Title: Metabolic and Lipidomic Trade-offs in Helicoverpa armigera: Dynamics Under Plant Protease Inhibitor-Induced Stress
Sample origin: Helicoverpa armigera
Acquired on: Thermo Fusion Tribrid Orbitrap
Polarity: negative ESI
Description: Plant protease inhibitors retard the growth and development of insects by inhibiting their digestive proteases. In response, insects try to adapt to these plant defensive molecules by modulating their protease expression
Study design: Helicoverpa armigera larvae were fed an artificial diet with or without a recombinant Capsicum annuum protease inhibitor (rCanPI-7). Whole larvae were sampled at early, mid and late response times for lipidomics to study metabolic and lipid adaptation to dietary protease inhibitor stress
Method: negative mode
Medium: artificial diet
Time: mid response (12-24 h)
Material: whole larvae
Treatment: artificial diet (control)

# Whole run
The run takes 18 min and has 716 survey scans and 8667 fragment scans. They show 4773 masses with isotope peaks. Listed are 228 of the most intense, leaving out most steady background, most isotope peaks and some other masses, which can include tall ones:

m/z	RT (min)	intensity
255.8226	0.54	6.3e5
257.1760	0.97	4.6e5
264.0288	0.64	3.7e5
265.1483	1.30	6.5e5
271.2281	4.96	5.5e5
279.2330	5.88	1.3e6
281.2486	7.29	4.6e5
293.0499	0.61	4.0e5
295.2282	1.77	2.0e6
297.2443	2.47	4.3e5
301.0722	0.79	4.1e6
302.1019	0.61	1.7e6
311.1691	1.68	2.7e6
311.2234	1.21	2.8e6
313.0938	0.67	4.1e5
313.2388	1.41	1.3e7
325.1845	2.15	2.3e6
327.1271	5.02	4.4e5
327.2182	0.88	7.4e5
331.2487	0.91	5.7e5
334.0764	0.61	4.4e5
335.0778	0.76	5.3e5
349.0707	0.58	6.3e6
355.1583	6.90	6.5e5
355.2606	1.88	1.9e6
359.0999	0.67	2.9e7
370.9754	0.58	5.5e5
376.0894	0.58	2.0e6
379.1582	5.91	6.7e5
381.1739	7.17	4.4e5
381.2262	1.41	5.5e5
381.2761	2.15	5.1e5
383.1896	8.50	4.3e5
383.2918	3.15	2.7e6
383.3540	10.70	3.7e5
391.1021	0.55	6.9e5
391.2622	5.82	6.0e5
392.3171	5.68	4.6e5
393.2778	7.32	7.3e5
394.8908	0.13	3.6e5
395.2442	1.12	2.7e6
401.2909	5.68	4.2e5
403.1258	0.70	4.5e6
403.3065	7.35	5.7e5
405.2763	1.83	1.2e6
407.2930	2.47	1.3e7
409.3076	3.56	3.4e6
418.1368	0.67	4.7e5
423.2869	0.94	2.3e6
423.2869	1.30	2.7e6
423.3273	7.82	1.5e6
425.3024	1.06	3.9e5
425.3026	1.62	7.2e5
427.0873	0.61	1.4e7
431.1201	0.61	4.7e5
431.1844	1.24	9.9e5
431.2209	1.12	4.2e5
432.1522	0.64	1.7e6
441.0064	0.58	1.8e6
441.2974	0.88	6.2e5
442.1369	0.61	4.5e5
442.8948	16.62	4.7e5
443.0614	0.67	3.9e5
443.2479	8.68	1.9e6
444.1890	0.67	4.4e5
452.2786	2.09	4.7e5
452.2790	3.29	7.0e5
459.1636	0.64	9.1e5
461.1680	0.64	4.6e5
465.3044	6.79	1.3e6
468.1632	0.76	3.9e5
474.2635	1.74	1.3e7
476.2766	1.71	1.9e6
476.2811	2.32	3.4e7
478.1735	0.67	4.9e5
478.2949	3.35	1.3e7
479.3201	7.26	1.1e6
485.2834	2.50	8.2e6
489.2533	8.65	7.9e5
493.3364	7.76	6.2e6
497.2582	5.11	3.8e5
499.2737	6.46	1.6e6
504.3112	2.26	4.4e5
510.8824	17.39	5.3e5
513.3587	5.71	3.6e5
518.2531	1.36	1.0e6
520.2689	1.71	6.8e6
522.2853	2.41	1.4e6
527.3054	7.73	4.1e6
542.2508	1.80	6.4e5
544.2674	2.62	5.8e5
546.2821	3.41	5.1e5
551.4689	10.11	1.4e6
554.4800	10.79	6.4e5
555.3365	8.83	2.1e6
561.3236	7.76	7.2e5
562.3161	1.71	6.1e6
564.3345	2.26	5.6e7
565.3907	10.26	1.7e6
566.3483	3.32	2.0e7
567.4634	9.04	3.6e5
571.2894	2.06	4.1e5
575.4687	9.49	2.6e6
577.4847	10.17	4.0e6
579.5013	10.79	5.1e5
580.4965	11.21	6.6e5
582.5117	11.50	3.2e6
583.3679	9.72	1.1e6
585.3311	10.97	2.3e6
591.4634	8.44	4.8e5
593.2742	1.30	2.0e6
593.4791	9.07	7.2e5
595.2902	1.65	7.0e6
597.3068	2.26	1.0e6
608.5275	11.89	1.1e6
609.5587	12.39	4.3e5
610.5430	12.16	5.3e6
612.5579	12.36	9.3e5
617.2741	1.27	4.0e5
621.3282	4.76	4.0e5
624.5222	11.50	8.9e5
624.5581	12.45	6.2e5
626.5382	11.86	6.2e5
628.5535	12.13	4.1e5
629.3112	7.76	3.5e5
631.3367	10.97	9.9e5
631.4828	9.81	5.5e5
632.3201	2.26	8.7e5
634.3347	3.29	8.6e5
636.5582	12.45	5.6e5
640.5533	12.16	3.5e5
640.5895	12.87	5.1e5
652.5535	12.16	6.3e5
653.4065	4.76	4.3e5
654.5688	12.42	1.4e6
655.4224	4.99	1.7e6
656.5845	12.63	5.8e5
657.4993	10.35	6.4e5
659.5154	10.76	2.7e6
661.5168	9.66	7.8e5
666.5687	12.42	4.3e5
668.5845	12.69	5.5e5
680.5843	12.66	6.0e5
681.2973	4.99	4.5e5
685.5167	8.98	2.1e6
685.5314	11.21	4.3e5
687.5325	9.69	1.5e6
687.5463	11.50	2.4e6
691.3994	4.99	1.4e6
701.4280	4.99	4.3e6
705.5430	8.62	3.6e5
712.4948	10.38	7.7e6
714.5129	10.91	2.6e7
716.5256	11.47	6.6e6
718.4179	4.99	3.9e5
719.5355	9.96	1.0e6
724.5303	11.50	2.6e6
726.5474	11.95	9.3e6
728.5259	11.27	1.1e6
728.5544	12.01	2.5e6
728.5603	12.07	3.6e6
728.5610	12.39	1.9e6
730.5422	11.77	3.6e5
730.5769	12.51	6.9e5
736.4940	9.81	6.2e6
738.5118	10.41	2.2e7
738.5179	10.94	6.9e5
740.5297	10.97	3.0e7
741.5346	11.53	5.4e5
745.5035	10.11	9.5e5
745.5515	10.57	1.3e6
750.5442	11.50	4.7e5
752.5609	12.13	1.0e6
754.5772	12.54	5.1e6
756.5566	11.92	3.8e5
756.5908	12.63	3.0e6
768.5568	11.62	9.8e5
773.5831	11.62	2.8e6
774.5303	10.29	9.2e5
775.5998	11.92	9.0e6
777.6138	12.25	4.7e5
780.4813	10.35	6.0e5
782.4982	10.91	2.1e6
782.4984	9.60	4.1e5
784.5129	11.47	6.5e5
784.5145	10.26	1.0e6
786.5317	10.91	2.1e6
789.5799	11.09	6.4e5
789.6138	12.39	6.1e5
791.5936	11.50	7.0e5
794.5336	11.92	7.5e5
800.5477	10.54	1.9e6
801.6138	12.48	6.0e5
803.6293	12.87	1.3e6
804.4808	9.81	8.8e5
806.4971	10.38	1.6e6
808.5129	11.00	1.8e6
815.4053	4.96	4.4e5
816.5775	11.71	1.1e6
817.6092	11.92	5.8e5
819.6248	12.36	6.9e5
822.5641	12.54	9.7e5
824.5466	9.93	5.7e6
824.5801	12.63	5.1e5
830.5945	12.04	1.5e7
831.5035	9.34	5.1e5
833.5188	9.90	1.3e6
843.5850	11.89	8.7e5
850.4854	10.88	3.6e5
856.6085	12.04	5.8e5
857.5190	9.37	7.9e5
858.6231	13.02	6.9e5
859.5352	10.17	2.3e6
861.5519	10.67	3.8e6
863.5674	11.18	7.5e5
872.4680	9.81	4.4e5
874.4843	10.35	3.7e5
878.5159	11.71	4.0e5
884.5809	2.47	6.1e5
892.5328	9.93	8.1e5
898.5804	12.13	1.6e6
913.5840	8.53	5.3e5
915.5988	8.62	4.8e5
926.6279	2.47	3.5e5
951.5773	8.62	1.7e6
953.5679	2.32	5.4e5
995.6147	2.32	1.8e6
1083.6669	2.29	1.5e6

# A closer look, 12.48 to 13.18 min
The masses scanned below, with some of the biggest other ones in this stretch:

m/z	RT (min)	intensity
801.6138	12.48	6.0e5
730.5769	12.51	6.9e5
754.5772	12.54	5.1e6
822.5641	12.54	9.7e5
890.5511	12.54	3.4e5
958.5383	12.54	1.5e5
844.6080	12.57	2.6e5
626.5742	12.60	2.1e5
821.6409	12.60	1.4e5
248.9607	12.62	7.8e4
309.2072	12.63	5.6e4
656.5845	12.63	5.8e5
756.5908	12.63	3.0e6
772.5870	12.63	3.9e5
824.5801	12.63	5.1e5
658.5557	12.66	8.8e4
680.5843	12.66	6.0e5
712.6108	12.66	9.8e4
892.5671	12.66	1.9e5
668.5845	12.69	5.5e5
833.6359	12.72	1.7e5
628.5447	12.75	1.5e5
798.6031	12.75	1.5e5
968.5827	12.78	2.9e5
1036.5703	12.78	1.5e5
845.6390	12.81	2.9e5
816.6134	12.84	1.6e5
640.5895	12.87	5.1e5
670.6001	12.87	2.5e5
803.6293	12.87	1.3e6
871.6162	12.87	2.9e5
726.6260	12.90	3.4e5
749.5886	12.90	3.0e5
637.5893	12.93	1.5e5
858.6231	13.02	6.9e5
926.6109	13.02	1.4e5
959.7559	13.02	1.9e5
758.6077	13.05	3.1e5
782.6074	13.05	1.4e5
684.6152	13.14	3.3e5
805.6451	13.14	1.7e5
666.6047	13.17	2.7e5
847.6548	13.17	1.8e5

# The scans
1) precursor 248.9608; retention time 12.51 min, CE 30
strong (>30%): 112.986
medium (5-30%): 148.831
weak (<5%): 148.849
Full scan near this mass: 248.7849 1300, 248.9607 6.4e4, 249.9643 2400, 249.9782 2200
Reads as inorganic or metal-containing ion. Confidence 0.80.

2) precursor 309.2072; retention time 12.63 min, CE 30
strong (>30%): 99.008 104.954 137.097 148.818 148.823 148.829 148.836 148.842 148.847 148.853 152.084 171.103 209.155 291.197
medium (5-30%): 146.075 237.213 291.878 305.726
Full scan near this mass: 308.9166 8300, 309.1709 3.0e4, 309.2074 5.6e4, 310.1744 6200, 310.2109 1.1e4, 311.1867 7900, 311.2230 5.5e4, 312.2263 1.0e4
Ion formula C18H29O4-; adduct and structure open. Some main peaks are unassigned, so the spectrum may be mixed.

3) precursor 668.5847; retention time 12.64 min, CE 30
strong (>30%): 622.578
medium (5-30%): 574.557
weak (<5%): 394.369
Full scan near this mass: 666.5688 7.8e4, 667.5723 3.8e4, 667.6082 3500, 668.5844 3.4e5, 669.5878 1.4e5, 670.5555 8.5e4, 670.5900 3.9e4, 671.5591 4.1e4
Ion formula C40H78NO6-; adduct and structure open. Confidence 1.00. Likely class: Fatty Acyls.
Peaks: 394.369 = C25H48NO2-; 574.557 = C38H72NO2- loss of C2H6O4; 622.578 = C39H76NO4- loss of CH2O2

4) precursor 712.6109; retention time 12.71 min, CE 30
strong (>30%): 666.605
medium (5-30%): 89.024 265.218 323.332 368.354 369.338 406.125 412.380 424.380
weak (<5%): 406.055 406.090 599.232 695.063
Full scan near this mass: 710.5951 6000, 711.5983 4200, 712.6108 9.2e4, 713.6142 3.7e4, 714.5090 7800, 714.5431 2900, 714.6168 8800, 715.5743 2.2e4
Ion formula C42H82NO7-; adduct and structure open. Confidence 1.00. Likely class: Sphingolipids.
Peaks: 89.024 = C3H5O3-; 265.218 = C17H29O2-; 323.332 = C22H43O-; 368.354 = C23H46NO2-; 369.338 = C23H45O3-; 412.380 = C25H50NO3-; 424.380 = C26H50NO3-; 666.605 = C41H80NO5- loss of CH2O2

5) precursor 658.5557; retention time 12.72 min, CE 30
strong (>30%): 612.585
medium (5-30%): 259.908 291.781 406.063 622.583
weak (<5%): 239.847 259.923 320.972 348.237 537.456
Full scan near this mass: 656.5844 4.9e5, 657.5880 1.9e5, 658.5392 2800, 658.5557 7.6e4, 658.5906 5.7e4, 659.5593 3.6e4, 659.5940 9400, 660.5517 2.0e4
Reads as inorganic or metal-containing ion. Confidence 0.65.

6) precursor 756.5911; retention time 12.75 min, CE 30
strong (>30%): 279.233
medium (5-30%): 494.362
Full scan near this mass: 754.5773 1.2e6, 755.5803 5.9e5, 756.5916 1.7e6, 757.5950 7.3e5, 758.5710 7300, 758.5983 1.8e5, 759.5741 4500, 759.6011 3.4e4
Ion formula C43H83NO7P-; adduct and structure open. Confidence 1.00. Likely class: Glycerophospholipids.
Peaks: 279.233 = C18H31O2-; 494.362 = C25H53NO6P-

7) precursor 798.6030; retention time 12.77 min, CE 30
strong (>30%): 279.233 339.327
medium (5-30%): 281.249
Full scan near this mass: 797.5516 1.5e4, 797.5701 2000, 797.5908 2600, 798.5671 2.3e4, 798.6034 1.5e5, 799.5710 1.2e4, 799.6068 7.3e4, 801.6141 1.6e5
Level 3: PE 18:2_22:0 | C45H86NO8P | [M-H]-.
Peaks: 279.233 = C18H31O2-; 281.249 = C18H33O2-; 339.327 = C22H43O2-

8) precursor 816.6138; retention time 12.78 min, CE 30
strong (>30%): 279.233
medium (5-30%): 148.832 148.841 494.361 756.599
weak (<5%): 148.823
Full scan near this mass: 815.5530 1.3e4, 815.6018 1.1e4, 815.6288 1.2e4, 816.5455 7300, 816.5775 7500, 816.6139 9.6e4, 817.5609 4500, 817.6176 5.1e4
A weak lead: PC O-36:2, C44H86NO7P, [M+HCOO]-. Confidence 0.55.
Peaks: 279.233 = C18H31O2-; 494.361 = C25H53NO6P-

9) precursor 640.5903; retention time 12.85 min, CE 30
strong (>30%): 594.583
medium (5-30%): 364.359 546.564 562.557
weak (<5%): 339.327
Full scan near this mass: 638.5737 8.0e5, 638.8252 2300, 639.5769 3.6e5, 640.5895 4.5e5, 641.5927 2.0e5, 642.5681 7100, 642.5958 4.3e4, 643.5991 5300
Ion formula C39H78NO5-; adduct and structure open. Confidence 1.00. Likely class: Sphingolipids.
Peaks: 339.327 = C22H43O2-; 364.359 = C24H46NO-; 546.564 = C37H72NO- loss of C2H6O4; 562.557 = C37H72NO2- loss of C2H6O3; 594.583 = C38H76NO3- loss of CH2O2

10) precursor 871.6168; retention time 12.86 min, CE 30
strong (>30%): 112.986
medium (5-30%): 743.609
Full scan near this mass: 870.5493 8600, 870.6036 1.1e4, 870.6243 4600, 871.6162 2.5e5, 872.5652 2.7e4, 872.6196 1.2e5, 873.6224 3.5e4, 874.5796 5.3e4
Ion formula C45H89N2NaO10P-; adduct and structure open. Another ion of the same compound would help confirm this. Confidence 0.91.
Peaks: 112.986 = C2H2NaO4-

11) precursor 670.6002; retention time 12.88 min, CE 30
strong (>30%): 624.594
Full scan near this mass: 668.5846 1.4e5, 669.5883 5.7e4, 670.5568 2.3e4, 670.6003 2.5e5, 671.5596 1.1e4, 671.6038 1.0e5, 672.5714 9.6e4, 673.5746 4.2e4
Ion formula C40H80NO6-; adduct and structure open. Confidence 1.00.
Peaks: 624.594 = C39H78NO4- loss of CH2O2

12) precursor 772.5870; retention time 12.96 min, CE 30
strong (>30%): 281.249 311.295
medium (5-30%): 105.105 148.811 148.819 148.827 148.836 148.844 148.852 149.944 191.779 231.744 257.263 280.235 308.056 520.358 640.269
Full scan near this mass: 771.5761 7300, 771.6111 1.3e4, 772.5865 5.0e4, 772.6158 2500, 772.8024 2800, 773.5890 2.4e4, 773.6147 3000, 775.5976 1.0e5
Ion C43H83NO8P-, likely [M-H]- of C43H84NO8P; structure open. Confidence 1.00. Likely class: Glycerophospholipids.
Peaks: 281.249 = C18H33O2-; 311.295 = C20H39O2-

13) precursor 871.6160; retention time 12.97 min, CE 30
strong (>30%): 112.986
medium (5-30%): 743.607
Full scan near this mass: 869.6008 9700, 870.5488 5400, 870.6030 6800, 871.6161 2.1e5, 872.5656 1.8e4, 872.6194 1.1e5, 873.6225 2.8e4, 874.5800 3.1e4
Ion formula C45H89N2NaO10P-; adduct and structure open. Another ion of the same compound would help confirm this. Confidence 0.93.
Peaks: 112.986 = C2H2NaO4-

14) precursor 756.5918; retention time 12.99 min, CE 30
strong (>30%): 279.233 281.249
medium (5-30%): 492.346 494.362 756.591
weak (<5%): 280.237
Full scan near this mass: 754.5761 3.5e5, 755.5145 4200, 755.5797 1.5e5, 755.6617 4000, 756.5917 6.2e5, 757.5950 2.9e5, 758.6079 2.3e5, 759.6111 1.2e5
Ion formula C43H83NO7P-; adduct and structure open. Confidence 1.00. Likely class: Glycerophospholipids.
Peaks: 279.233 = C18H31O2-; 281.249 = C18H33O2-; 492.346 = C25H51NO6P-; 494.362 = C25H53NO6P-; 756.591 = precursor

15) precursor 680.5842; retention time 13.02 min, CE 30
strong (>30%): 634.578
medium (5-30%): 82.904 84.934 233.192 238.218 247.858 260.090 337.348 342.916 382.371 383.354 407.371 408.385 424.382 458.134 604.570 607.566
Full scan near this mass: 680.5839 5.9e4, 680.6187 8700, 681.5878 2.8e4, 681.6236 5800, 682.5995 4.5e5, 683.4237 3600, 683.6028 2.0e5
Ion formula C41H78NO6-; adduct and structure open. Confidence 1.00. Likely class: Fatty Acyls.
Peaks: 233.192 = C16H25O-; 238.218 = C15H28NO-; 337.348 = C23H45O-; 382.371 = C24H48NO2-; 383.354 = C24H47O3-; 408.385 = C26H50NO2-; 424.382 = C26H50NO3-; 604.570 = C39H74NO3- loss of C2H4O3; 607.566 = C39H75O4- loss of C2H3NO2; 634.578 = C40H76NO4- loss of CH2O2

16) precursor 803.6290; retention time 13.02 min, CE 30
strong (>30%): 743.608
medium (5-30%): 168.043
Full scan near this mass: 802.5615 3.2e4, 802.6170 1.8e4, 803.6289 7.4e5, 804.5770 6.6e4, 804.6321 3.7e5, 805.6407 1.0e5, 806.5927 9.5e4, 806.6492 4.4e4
[M+HCOO]- of SM 38:1;O2, C43H87N2O6P. Confidence 0.99.
Peaks: 168.043 = C4H11NO4P-; 743.608 = C42H84N2O6P- loss of C2H4O2

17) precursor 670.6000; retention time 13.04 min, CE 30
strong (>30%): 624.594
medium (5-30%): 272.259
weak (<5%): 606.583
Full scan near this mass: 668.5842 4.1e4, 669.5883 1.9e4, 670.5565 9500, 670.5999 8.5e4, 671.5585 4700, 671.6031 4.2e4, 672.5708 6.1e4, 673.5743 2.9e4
Ion formula C40H80NO6-; adduct and structure open. Confidence 1.00. Likely class: Sphingolipids.
Peaks: 272.259 = C16H34NO2-; 606.583 = C39H76NO3- loss of CH2O2 + H2O; 624.594 = C39H78NO4- loss of CH2O2

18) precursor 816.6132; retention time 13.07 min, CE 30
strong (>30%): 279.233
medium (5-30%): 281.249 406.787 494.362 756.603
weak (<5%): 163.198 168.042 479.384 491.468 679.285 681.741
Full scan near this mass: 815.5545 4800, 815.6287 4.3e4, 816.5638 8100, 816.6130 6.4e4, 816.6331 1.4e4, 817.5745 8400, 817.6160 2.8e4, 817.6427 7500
Ion formula C45H87NO9P-; adduct and structure open. Confidence 1.00. Likely class: Glycerophospholipids.
Peaks: 168.042 = C4H11NO4P-; 279.233 = C18H31O2-; 281.249 = C18H33O2-; 494.362 = C25H53NO6P-

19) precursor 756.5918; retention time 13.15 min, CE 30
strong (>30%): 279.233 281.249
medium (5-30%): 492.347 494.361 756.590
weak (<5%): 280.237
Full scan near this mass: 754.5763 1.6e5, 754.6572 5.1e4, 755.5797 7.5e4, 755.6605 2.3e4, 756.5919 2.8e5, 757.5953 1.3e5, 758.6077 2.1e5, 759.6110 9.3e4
Ion C43H83NO7P-, likely [M-H]- of C43H84NO7P; structure open. Confidence 0.99. Likely class: Glycerophospholipids.
Peaks: 279.233 = C18H31O2-; 281.249 = C18H33O2-; 492.347 = C25H51NO6P-; 494.361 = C25H53NO6P-; 756.590 = precursor

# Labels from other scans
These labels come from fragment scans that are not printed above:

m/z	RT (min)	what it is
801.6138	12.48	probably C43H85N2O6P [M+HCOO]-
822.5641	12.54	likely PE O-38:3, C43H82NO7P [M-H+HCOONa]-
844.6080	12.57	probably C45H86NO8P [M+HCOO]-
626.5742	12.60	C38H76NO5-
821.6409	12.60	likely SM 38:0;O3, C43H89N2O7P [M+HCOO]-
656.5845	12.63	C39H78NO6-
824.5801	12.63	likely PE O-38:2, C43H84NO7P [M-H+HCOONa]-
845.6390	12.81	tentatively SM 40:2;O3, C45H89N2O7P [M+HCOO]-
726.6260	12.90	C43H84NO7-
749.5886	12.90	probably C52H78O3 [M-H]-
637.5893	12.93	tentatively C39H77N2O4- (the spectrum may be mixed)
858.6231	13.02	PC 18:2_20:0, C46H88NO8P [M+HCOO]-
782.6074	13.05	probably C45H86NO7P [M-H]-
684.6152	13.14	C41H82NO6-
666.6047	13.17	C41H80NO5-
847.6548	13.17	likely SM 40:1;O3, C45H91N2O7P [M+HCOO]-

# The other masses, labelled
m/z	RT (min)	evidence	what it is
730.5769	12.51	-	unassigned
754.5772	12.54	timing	probably [M-H]- of the molecule that gives 822.5641 (likely PE O-38:3)
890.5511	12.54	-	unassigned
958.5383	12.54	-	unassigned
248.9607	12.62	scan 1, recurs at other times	probably an inorganic or metal-containing ion (perhaps background, or a peak's tail)
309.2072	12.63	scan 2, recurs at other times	probably C18H29O4- (the spectrum may be mixed) (perhaps background, or a peak's tail)
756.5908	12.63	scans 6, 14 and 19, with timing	probably [M-H]- of the molecule that gives 824.5801 (likely PE O-38:2)
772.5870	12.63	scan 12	probably C43H84NO8P [M-H]-
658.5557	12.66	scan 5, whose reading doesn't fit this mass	unassigned
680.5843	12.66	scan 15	C41H78NO6-
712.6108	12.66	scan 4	C42H82NO7-
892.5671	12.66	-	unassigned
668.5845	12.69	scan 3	C40H78NO6-
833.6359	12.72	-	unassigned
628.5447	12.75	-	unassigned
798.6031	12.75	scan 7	PE 18:2_22:0, C45H86NO8P [M-H]-
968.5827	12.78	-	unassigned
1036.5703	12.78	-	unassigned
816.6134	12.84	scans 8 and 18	tentatively PC O-36:2, C44H86NO7P [M+HCOO]-
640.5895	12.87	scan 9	C39H78NO5-
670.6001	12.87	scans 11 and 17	C40H80NO6-
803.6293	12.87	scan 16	SM 38:1;O2, C43H87N2O6P [M+HCOO]-
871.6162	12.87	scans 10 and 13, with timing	probably [M+HCOO+HCOONa]- of the molecule that gives 803.6293 (SM 38:1;O2)
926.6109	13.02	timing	probably [M+HCOO+HCOONa]- of the molecule that gives 858.6231 (PC 18:2_20:0)
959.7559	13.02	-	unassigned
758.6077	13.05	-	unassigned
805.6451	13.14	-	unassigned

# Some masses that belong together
- At 12.54 min, 2 masses probably come from one molecule, likely PE O-38:3 (C43H82NO7P): 822.5641 [M-H+HCOONa]- and 754.5772 [M-H]-.
- At 12.63 min, 2 masses probably come from one molecule, likely PE O-38:2 (C43H84NO7P): 824.5801 [M-H+HCOONa]- and 756.5908 [M-H]-.
- At 12.87 min, 2 masses probably come from one molecule, SM 38:1;O2 (C43H87N2O6P): 803.6293 [M+HCOO]- and 871.6162 [M+HCOO+HCOONa]-.
- At 13.02 min, 2 masses probably come from one molecule, PC 18:2_20:0 (C46H88NO8P): 858.6231 [M+HCOO]- and 926.6109 [M+HCOO+HCOONa]-.